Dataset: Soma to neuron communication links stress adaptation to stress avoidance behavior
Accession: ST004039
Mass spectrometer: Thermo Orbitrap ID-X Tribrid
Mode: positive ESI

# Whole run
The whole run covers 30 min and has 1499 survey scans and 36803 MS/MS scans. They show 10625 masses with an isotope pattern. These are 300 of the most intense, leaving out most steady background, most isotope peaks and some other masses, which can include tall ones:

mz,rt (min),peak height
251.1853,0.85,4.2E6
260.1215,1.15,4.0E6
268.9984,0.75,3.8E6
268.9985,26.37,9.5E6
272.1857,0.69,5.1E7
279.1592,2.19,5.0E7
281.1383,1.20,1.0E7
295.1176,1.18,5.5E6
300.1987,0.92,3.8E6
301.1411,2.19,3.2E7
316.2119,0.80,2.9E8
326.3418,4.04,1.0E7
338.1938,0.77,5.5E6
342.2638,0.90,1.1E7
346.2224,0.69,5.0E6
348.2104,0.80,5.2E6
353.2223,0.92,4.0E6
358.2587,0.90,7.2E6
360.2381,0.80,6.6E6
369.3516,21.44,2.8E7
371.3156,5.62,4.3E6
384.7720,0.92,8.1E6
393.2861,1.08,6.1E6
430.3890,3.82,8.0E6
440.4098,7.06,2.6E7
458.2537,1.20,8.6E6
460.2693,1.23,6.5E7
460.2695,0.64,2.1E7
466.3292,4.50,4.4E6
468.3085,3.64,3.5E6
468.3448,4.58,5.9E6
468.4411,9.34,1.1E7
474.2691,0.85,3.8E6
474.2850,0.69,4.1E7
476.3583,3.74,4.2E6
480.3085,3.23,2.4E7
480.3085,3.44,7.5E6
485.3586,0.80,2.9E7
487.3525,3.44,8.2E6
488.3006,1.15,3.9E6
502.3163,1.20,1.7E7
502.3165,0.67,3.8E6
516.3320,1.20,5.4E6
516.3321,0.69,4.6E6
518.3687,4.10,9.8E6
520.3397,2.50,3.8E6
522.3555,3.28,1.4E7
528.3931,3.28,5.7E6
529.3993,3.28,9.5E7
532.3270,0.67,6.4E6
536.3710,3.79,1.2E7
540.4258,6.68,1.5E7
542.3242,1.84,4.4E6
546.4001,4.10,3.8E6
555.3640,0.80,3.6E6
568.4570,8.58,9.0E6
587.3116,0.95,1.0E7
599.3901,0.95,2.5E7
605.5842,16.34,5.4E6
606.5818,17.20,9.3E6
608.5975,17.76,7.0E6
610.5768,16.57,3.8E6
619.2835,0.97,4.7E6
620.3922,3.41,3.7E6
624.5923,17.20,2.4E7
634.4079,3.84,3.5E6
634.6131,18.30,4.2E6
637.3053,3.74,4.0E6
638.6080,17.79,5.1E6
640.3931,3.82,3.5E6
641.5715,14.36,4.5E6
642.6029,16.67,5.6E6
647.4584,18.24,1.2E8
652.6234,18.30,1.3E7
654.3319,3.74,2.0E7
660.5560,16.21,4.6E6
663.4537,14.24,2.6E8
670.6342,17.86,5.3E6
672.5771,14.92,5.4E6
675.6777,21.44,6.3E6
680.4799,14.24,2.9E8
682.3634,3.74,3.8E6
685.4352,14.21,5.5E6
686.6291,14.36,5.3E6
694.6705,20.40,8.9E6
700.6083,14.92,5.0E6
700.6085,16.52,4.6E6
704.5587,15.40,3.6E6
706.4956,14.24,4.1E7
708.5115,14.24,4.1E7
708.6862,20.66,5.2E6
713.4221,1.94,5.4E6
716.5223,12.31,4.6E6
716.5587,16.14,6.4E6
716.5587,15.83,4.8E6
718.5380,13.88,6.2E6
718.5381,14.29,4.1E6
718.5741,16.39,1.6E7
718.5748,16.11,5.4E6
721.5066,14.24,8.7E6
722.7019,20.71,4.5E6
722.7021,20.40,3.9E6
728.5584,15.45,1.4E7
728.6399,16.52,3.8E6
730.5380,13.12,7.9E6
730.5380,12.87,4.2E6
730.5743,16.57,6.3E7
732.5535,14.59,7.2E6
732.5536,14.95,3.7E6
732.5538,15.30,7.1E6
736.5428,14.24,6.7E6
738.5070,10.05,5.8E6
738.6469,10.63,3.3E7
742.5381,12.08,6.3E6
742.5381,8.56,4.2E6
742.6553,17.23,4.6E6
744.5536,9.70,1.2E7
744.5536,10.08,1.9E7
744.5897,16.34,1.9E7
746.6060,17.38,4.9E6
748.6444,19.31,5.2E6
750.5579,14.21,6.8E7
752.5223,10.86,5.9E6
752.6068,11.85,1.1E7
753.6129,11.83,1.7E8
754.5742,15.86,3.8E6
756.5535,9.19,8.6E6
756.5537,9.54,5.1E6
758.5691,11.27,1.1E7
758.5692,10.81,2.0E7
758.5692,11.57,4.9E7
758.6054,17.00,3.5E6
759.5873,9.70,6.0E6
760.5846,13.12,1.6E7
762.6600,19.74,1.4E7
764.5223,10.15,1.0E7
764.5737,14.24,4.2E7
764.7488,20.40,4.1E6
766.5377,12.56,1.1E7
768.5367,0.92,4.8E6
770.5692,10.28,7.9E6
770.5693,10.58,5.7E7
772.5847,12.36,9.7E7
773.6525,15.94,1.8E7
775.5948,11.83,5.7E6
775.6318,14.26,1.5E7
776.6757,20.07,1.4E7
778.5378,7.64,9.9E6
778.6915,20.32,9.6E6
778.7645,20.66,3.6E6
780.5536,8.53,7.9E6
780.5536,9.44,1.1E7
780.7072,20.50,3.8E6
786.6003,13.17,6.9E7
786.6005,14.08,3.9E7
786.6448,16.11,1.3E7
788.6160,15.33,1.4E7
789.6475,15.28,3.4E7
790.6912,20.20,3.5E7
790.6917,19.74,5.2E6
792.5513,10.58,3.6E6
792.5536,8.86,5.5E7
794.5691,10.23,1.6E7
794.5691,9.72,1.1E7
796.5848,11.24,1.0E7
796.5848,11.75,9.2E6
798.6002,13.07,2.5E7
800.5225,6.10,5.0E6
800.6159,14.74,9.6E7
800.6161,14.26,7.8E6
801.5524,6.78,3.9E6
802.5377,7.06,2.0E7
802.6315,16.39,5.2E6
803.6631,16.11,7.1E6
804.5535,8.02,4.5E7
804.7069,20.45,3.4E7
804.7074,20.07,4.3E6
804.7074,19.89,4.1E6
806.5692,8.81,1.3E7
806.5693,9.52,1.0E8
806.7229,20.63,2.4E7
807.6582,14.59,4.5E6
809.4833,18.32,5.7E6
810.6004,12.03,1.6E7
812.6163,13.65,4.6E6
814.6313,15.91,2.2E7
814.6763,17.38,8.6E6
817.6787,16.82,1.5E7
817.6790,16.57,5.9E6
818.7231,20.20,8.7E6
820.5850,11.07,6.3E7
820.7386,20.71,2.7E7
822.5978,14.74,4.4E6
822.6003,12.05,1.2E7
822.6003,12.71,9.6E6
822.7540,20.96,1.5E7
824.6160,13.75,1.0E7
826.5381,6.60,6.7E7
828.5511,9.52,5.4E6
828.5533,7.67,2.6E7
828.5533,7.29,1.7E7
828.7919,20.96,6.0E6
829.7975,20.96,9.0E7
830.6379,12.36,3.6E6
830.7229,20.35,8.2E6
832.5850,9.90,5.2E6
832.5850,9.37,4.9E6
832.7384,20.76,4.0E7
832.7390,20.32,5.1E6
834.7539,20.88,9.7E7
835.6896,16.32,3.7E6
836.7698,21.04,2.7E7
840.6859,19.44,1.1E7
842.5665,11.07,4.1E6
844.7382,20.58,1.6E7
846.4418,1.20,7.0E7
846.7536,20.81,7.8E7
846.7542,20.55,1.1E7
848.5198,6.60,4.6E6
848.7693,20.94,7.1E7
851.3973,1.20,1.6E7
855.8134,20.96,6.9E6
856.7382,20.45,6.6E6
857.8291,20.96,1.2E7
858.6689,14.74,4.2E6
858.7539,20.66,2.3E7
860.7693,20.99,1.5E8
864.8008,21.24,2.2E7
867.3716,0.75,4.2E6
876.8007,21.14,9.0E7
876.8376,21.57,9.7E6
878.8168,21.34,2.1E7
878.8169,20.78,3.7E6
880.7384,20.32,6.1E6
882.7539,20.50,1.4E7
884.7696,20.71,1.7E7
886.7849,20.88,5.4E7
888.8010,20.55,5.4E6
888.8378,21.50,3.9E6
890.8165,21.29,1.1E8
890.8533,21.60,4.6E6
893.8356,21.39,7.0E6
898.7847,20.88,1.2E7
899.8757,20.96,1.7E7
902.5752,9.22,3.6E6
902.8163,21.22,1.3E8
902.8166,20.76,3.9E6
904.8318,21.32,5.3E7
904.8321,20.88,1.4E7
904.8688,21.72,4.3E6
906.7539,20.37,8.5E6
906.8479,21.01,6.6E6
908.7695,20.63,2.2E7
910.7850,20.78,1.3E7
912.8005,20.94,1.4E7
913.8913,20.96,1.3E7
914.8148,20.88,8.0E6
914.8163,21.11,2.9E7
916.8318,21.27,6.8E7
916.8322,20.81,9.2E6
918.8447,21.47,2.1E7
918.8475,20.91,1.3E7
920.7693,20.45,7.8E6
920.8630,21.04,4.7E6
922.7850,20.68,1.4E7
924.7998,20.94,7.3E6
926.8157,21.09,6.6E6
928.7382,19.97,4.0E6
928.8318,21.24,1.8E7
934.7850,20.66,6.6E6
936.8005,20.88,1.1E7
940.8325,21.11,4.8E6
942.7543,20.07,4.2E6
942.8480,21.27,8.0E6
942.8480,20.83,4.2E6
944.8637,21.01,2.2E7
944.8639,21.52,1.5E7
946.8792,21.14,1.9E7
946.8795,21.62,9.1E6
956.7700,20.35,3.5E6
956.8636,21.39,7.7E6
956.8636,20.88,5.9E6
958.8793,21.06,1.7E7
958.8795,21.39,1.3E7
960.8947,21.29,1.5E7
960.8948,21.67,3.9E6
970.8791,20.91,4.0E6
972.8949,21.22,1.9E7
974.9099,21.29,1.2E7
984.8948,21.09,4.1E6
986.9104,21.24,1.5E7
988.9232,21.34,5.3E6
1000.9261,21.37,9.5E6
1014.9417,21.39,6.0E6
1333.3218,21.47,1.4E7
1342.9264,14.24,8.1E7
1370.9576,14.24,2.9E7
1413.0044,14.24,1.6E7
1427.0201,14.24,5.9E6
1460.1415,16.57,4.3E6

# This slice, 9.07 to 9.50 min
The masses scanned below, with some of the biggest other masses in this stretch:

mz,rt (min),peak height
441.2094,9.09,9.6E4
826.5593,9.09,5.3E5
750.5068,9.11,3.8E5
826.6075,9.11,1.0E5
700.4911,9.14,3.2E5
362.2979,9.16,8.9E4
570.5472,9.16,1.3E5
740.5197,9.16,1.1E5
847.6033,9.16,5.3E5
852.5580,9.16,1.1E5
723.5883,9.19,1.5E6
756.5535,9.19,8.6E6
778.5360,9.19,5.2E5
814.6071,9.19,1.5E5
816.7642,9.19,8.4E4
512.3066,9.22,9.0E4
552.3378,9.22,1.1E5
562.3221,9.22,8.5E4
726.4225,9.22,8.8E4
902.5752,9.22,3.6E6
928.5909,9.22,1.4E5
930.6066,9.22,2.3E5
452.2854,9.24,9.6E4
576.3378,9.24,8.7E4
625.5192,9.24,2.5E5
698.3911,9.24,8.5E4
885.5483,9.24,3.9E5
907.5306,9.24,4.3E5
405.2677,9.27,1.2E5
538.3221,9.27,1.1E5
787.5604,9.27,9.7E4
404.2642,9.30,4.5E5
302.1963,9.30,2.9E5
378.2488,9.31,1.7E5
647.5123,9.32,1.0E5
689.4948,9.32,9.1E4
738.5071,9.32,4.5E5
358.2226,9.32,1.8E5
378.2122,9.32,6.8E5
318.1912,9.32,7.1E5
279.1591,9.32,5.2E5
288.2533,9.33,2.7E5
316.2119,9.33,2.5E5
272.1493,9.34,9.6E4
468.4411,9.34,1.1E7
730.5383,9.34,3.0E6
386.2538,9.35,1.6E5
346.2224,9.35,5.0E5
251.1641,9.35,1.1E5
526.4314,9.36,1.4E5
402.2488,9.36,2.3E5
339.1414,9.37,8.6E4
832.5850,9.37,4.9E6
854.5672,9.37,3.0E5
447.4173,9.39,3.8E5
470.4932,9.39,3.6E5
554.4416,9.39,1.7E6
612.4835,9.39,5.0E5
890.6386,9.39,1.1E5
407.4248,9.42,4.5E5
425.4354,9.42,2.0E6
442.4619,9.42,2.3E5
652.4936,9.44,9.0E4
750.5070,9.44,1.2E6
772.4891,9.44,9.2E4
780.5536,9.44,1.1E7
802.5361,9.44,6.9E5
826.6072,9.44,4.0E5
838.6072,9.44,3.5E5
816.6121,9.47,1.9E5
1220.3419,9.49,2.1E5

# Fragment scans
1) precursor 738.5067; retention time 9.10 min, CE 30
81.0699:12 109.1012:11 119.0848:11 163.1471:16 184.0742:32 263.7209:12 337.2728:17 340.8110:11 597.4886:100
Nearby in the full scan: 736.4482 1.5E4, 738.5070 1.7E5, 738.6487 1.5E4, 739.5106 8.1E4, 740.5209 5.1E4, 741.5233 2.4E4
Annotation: Composition C41H73NO8P+; not identified further.
Assigned peaks:
m/z 81.0699 C6H9+
m/z 109.1012 C8H13+
m/z 119.0848 C9H11+
m/z 163.1471 C12H19+
m/z 337.2728 C21H37O3+
m/z 597.4886 C39H65O4+

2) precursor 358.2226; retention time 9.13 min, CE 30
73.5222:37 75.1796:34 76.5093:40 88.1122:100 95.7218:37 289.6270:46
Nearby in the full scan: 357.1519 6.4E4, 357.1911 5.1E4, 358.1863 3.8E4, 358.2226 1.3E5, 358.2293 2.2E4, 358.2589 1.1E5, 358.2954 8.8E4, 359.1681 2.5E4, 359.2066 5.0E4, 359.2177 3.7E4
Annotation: Ion formula probably C18H32NO6+. This ion alone may not settle the call. Much of the strong signal is not assigned to this ion. The spectrum may be mixed.

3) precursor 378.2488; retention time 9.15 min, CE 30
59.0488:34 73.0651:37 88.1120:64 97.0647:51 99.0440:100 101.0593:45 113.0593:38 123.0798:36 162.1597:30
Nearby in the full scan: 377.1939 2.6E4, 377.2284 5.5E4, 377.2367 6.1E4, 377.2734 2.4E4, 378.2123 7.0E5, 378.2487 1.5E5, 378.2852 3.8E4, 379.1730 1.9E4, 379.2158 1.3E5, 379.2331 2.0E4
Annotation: Composition C18H36NO7+; not identified further.
Assigned peaks:
m/z 59.0488 C3H7O+
m/z 73.0651 C4H9O+
m/z 88.1120 C5H14N+
m/z 97.0647 C6H9O+
m/z 99.0440 C5H7O2+
m/z 101.0593 C5H9O2+
m/z 113.0593 C6H9O2+
m/z 123.0798 C8H11O+

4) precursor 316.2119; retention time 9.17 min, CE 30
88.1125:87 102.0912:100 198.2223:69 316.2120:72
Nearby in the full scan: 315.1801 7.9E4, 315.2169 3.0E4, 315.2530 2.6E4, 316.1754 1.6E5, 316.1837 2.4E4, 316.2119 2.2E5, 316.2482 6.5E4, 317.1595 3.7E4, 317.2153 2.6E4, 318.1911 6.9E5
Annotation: Ion formula probably C16H30NO5+. The spectrum may be mixed.
Assigned peaks:
m/z 88.1125 C5H14N+
m/z 102.0912 C5H12NO+
m/z 198.2223 C13H28N+
m/z 316.2120 C16H30NO5+ (precursor)

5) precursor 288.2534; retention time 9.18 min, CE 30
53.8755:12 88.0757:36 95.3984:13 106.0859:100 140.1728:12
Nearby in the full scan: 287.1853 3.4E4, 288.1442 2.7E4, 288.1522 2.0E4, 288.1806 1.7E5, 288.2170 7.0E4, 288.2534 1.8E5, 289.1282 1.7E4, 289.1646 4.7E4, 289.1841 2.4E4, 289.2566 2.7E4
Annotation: C16H34NO3+; most likely C16H33NO3 as [M+H]+. No structure assigned. The spectrum may be mixed.
Chance of each structure for C16H33NO3 [M+H]+:
Lauryl diethanolamide, CCCCCCCCCCCC(=O)N(CCO)CCO (0.32)
other (0.68)
Assigned peaks:
m/z 88.0757 C4H10NO+
m/z 106.0859 C4H12NO2+

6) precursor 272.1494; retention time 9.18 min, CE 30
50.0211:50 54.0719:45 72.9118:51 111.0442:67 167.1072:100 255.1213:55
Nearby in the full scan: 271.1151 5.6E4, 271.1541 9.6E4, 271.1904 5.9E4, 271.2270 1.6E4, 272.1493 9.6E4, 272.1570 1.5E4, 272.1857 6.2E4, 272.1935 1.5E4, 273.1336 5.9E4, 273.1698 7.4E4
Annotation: C13H22NO5+; most likely C13H18O5 as [M+NH4]+. No structure assigned.

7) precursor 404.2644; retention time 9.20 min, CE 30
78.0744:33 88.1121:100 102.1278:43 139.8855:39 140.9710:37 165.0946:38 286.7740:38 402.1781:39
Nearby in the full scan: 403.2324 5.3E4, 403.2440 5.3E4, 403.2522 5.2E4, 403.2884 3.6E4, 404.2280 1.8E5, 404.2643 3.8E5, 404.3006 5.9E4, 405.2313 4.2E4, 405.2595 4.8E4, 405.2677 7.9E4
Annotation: Ion formula probably C20H38NO7+. This scan alone may not settle the call. Much of the strong signal is not assigned to this ion.

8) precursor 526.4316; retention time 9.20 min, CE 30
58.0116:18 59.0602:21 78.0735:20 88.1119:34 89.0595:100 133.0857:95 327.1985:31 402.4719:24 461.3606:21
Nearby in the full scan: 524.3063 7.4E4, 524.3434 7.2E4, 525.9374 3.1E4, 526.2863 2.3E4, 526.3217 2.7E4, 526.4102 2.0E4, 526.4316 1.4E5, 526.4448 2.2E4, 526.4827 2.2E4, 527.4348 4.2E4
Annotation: Composition C27H60NO8+; not identified further. This scan alone may not settle the call. The spectrum may be mixed.

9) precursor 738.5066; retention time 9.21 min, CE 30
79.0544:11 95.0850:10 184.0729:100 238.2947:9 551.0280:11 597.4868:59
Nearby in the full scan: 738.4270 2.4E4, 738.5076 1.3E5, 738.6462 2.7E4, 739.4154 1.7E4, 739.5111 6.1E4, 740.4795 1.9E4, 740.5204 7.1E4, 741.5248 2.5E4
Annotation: Composition C41H73NO8P+; not identified further.
Assigned peaks:
m/z 79.0544 C6H7+
m/z 95.0850 C7H11+
m/z 184.0729 C5H15NO4P+
m/z 597.4868 C39H65O4+

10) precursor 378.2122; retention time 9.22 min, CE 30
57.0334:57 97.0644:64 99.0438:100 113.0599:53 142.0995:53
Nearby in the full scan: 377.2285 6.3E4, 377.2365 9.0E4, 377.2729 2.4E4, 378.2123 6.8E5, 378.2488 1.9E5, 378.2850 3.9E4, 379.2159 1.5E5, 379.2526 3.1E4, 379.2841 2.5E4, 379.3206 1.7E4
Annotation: C17H32NO8+; most likely C17H28O8 as [M+NH4]+. No structure assigned. This scan alone may not settle the call.
Chance of each structure for C17H28O8 [M+NH4]+:
C(OCC(COCC1CO1)(COCC1CO1)COCC1CO1)C1CO1 (0.34)
CCC(=O)OCC(COC(=O)CC)(COC(=O)CC)COC(=O)CC (0.05)
other (0.61)
Assigned peaks:
m/z 57.0334 C3H5O+
m/z 97.0644 C6H9O+
m/z 99.0438 C5H7O2+
m/z 113.0599 C6H9O2+

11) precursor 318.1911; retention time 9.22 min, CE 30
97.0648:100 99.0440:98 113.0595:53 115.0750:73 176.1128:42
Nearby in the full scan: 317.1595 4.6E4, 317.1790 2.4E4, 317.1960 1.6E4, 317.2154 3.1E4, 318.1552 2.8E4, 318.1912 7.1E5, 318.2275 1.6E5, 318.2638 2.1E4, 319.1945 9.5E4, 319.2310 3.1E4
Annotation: Composition C15H28NO6+; not identified further.
Assigned peaks:
m/z 97.0648 C6H9O+
m/z 99.0440 C5H7O2+
m/z 113.0595 C6H9O2+
m/z 115.0750 C6H11O2+

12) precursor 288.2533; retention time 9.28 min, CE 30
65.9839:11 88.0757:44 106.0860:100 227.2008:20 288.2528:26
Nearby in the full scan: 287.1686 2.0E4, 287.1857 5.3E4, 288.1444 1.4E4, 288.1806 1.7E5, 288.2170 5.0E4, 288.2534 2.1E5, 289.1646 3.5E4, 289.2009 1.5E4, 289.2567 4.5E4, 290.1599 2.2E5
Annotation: [M+H]+ of C16H33NO3: Lauryl diethanolamide, CCCCCCCCCCCC(=O)N(CCO)CCO, or an isomer much like it.
Chance of each structure for C16H33NO3 [M+H]+:
Lauryl diethanolamide, CCCCCCCCCCCC(=O)N(CCO)CCO (0.16)
other (0.84)
Assigned peaks:
m/z 88.0757 C4H10NO+
m/z 106.0860 C4H12NO2+
m/z 227.2008 C14H27O2+ loss of C2H7NO
m/z 288.2528 C16H34NO3+ (precursor)

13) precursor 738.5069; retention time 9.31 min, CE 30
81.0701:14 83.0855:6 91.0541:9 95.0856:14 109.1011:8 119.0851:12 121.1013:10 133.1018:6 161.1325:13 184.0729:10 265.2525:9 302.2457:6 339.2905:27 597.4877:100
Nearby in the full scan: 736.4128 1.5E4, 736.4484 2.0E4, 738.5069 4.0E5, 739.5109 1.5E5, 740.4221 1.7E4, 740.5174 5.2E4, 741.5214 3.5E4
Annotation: Composition C41H73NO8P+; not identified further. Class: Glycerophospholipids.
Assigned peaks:
m/z 81.0701 C6H9+
m/z 83.0855 C6H11+
m/z 91.0541 C7H7+
m/z 95.0856 C7H11+
m/z 109.1011 C8H13+
m/z 119.0851 C9H11+
m/z 121.1013 C9H13+
m/z 133.1018 C10H13+
m/z 161.1325 C12H17+
m/z 184.0729 C5H15NO4P+
m/z 265.2525 C18H33O+
m/z 597.4877 C39H65O4+

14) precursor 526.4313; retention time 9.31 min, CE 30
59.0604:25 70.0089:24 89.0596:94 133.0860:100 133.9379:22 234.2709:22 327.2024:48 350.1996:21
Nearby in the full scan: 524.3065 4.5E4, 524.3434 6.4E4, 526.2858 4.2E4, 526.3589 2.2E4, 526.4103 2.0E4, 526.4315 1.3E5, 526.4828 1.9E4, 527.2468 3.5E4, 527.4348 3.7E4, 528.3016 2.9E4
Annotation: C27H60NO8+; most likely C27H56O8 as [M+NH4]+. No structure assigned.

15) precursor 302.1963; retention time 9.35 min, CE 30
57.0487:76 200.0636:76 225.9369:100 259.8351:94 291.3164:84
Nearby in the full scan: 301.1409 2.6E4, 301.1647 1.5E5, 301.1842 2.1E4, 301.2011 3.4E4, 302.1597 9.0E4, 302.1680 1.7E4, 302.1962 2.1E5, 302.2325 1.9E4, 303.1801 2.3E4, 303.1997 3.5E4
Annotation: Ion formula probably C15H28NO5+. This scan alone may not settle the call. Much of the strong signal is not assigned to this ion.

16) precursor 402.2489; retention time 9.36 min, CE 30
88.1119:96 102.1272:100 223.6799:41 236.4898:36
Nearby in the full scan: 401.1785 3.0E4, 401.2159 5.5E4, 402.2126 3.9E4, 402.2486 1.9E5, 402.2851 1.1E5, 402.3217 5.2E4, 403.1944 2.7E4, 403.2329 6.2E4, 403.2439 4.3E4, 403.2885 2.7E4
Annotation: Ion formula probably C20H36NO7+. This ion alone may not settle the call. The spectrum may be mixed.

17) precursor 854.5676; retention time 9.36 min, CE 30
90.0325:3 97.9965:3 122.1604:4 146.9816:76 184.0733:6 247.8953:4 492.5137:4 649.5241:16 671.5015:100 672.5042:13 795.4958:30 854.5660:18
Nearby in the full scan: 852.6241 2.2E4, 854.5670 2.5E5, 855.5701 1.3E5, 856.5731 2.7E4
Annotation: C48H82NNaO8P+; most likely C48H82NO8P as [M+Na]+. No structure assigned.
Assigned peaks:
m/z 146.9816 C2H5NaO4P+
m/z 854.5660 C48H82NNaO8P+ (precursor)

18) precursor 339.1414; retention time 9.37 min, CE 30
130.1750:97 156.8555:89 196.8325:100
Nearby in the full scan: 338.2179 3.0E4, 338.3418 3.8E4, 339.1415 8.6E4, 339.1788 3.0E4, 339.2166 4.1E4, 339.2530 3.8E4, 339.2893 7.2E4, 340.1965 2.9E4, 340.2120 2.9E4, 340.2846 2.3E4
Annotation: Composition C15H24NaO7+; not identified further. This ion alone may not settle the call. Much of the strong signal is not assigned to this ion. The spectrum may be mixed.

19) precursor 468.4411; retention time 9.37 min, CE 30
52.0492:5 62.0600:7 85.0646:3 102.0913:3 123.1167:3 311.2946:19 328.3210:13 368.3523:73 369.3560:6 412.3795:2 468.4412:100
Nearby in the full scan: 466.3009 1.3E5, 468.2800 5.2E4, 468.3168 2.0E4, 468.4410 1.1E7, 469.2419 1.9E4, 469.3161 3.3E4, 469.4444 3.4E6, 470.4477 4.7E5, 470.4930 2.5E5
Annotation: [M+H]+ of C29H57NO3; probably CCCCCCCCCCCCCCCCCC(=O)OCCN1C(C)(C)CC(O)CC1(C)C or a near isomer.
Assigned peaks:
m/z 62.0600 C2H8NO+
m/z 102.0913 C5H12NO+
m/z 123.1167 C9H15+
m/z 311.2946 C20H39O2+
m/z 328.3210 C20H42NO2+
m/z 368.3523 C23H46NO2+
m/z 468.4412 C29H58NO3+ (precursor)

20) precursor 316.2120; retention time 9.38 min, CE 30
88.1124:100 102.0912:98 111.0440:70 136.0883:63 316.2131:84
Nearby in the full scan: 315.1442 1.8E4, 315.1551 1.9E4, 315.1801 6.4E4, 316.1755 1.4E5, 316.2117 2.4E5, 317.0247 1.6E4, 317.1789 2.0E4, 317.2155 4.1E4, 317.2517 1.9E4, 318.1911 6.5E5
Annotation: Ion formula probably C16H30NO5+.
Assigned peaks:
m/z 88.1124 C5H14N+
m/z 102.0912 C5H12NO+
m/z 111.0440 C6H7O2+
m/z 136.0883 C9H12O+•
m/z 316.2131 C16H30NO5+ (precursor)

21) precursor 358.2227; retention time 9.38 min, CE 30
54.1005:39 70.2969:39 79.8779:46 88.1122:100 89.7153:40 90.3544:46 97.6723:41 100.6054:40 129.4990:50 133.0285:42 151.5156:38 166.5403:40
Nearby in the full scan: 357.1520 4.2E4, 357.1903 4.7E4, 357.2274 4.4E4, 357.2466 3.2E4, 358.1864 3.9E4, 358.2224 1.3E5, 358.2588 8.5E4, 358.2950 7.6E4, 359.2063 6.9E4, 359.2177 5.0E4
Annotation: Ion formula probably C18H32NO6+. This ion alone may not settle the call. Much of the strong signal is not assigned to this ion. The spectrum may be mixed.

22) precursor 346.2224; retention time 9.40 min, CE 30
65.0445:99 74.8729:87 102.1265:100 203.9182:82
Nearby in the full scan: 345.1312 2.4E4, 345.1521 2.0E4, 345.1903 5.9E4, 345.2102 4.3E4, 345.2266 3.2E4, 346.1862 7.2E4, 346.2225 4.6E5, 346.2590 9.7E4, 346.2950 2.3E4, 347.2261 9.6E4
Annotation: Ion formula probably C17H32NO6+. This scan alone may not settle the call. Much of the strong signal is not assigned to this ion.

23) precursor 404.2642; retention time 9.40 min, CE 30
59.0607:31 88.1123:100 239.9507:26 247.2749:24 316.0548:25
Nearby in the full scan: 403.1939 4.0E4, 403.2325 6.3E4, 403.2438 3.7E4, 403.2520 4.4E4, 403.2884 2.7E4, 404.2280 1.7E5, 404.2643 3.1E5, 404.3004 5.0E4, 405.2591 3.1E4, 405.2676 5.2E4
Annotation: Ion formula probably C20H38NO7+. This ion alone may not settle the call. Much of the strong signal is not assigned to this ion.

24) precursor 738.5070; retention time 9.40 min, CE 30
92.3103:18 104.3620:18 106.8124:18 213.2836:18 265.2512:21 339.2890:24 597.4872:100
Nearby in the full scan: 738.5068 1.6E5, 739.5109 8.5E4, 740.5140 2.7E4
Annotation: Composition C41H73NO8P+; not identified further. Class: Glycerophospholipids.
Assigned peaks:
m/z 339.2890 C21H39O3+
m/z 597.4872 C39H65O4+

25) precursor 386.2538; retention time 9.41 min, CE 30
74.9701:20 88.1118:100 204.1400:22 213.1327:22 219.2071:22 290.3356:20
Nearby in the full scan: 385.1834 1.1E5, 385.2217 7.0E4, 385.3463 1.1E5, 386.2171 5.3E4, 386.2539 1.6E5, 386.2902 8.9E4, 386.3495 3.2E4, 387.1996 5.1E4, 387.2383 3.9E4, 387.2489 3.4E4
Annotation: Ion formula probably C20H36NO6+. This scan alone may not settle the call. The spectrum may be mixed.

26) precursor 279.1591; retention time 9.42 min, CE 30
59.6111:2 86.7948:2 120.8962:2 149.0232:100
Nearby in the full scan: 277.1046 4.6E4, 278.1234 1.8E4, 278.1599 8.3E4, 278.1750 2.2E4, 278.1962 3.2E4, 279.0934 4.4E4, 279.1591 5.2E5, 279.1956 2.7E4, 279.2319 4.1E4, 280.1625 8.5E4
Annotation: Composition C16H23O4+; not identified further. This scan alone may not settle the call.
Chance of each structure for C16H22O4 [M+H]+:
Dibutyl phthalate, CCCCOC(=O)c1ccccc1C(=O)OCCCC (0.29)
Diisobutyl phthalate, CC(C)COC(=O)c1ccccc1C(=O)OCC(C)C (0.04)
other (0.67)
Assigned peaks:
m/z 149.0232 C8H5O3+

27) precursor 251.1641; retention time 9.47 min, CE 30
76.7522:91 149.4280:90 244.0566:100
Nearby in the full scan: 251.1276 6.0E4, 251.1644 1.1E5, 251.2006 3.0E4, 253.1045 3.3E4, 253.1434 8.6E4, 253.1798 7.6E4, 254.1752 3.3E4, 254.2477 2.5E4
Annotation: Ion formula probably C15H23O3+. This ion alone may not settle the call. Much of the strong signal is not assigned to this ion.

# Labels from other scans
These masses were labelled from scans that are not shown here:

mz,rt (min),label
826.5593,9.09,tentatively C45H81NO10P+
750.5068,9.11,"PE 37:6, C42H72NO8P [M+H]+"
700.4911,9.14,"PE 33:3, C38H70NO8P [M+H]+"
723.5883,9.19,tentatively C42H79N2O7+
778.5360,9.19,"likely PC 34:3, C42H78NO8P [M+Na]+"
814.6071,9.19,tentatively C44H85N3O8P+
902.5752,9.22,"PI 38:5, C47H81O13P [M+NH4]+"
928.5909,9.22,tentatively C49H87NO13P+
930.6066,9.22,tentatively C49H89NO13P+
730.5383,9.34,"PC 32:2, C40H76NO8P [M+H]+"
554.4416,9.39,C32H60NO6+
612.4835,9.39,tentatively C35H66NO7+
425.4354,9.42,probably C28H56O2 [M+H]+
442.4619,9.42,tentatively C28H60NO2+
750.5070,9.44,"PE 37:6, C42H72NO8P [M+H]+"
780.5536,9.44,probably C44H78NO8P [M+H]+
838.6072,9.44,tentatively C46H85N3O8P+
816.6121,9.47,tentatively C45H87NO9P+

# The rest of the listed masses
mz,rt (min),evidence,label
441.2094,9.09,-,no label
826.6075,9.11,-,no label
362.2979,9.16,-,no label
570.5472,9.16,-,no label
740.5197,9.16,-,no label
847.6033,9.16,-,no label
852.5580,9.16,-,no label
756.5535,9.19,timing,probably [M+H]+ of the molecule that gives 778.5360 (likely PC 34:3)
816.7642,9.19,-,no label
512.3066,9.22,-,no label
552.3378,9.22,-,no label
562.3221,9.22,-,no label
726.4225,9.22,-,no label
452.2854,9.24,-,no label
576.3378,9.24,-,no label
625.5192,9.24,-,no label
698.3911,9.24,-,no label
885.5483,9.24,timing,probably [M+H]+ of the molecule that gives 902.5752 (PI 38:5)
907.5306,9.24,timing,probably [M+Na]+ of the molecule that gives 902.5752 (PI 38:5)
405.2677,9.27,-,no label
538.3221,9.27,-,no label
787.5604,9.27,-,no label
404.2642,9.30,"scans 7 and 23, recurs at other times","tentatively C20H38NO7+ (the spectrum may be mixed) (perhaps background, or a peak's tail)"
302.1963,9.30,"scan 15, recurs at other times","tentatively C15H28NO5+ (the spectrum may be mixed) (perhaps background, or a peak's tail)"
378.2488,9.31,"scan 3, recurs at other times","C18H36NO7+ (perhaps background, or a peak's tail)"
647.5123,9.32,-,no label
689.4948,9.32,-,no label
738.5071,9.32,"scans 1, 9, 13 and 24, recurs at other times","C41H73NO8P+ (perhaps background, or a peak's tail)"
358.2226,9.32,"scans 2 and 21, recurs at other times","tentatively C18H32NO6+ (the spectrum may be mixed) (perhaps background, or a peak's tail)"
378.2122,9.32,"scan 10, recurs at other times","probably C17H28O8 [M+NH4]+ (perhaps background, or a peak's tail)"
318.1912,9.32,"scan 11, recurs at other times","C15H28NO6+ (perhaps background, or a peak's tail)"
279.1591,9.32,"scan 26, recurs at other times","probably C16H23O4+ (perhaps background, or a peak's tail)"
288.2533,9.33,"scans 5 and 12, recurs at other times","Lauryl diethanolamide or an isomer, C16H33NO3 [M+H]+, usually a lab contaminant (perhaps background, or a peak's tail)"
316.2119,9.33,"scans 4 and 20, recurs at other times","tentatively C16H30NO5+ (the spectrum may be mixed) (perhaps background, or a peak's tail)"
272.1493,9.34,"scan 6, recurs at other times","probably C13H18O5 [M+NH4]+ (perhaps background, or a peak's tail)"
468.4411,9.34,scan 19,"likely CCCCCCCCCCCCCCCCCC(=O)OCCN1C(C)(C)CC(O)CC1(C)C or an isomer, C29H57NO3 [M+H]+, usually a lab contaminant"
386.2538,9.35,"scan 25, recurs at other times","tentatively C20H36NO6+ (the spectrum may be mixed) (perhaps background, or a peak's tail)"
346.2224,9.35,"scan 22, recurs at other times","tentatively C17H32NO6+ (the spectrum may be mixed) (perhaps background, or a peak's tail)"
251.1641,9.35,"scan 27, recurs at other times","tentatively C15H23O3+ (the spectrum may be mixed) (perhaps background, or a peak's tail)"
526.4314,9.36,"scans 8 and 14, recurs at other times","probably C27H56O8 [M+NH4]+ (perhaps background, or a peak's tail)"
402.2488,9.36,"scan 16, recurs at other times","tentatively C20H36NO7+ (the spectrum may be mixed) (perhaps background, or a peak's tail)"
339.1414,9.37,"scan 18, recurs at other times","probably C15H24NaO7+ (the spectrum may be mixed) (perhaps background, or a peak's tail)"
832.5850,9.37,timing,probably [M+H]+ of the molecule that gives 854.5672 (C48H82NO8P)
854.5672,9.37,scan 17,probably C48H82NO8P [M+Na]+
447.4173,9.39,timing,probably [M+Na]+ of the molecule that gives 425.4354 (C28H56O2)
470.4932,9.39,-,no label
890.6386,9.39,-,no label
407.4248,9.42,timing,probably [M+H-H2O]+ of the molecule that gives 425.4354 (C28H56O2)
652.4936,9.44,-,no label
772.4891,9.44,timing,probably [M+Na]+ of the molecule that gives 750.5070 (PE 37:6)
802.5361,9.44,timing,probably [M+Na]+ of the molecule that gives 780.5536 (C44H78NO8P)
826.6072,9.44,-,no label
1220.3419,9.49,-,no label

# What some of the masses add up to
- At 9.19 min, 2 masses probably come from one molecule, likely PC 34:3 (C42H78NO8P): 778.5360 [M+Na]+ and 756.5535 [M+H]+.
- At 9.22 min, 3 masses probably come from one molecule, PI 38:5 (C47H81O13P): 902.5752 [M+NH4]+, 885.5483 [M+H]+ and 907.5306 [M+Na]+.
- At 9.37 min, 2 masses probably come from one molecule, C48H82NO8P: 854.5672 [M+Na]+ and 832.5850 [M+H]+.
- At 9.42 min, 3 masses probably come from one molecule, C28H56O2: 425.4354 [M+H]+, 447.4173 [M+Na]+ and 407.4248 [M+H-H2O]+.
- At 9.44 min, 2 masses probably come from one molecule, PE 37:6 (C42H72NO8P): 750.5070 [M+H]+ and 772.4891 [M+Na]+.
- At 9.44 min, 2 masses probably come from one molecule, C44H78NO8P: 780.5536 [M+H]+ and 802.5361 [M+Na]+.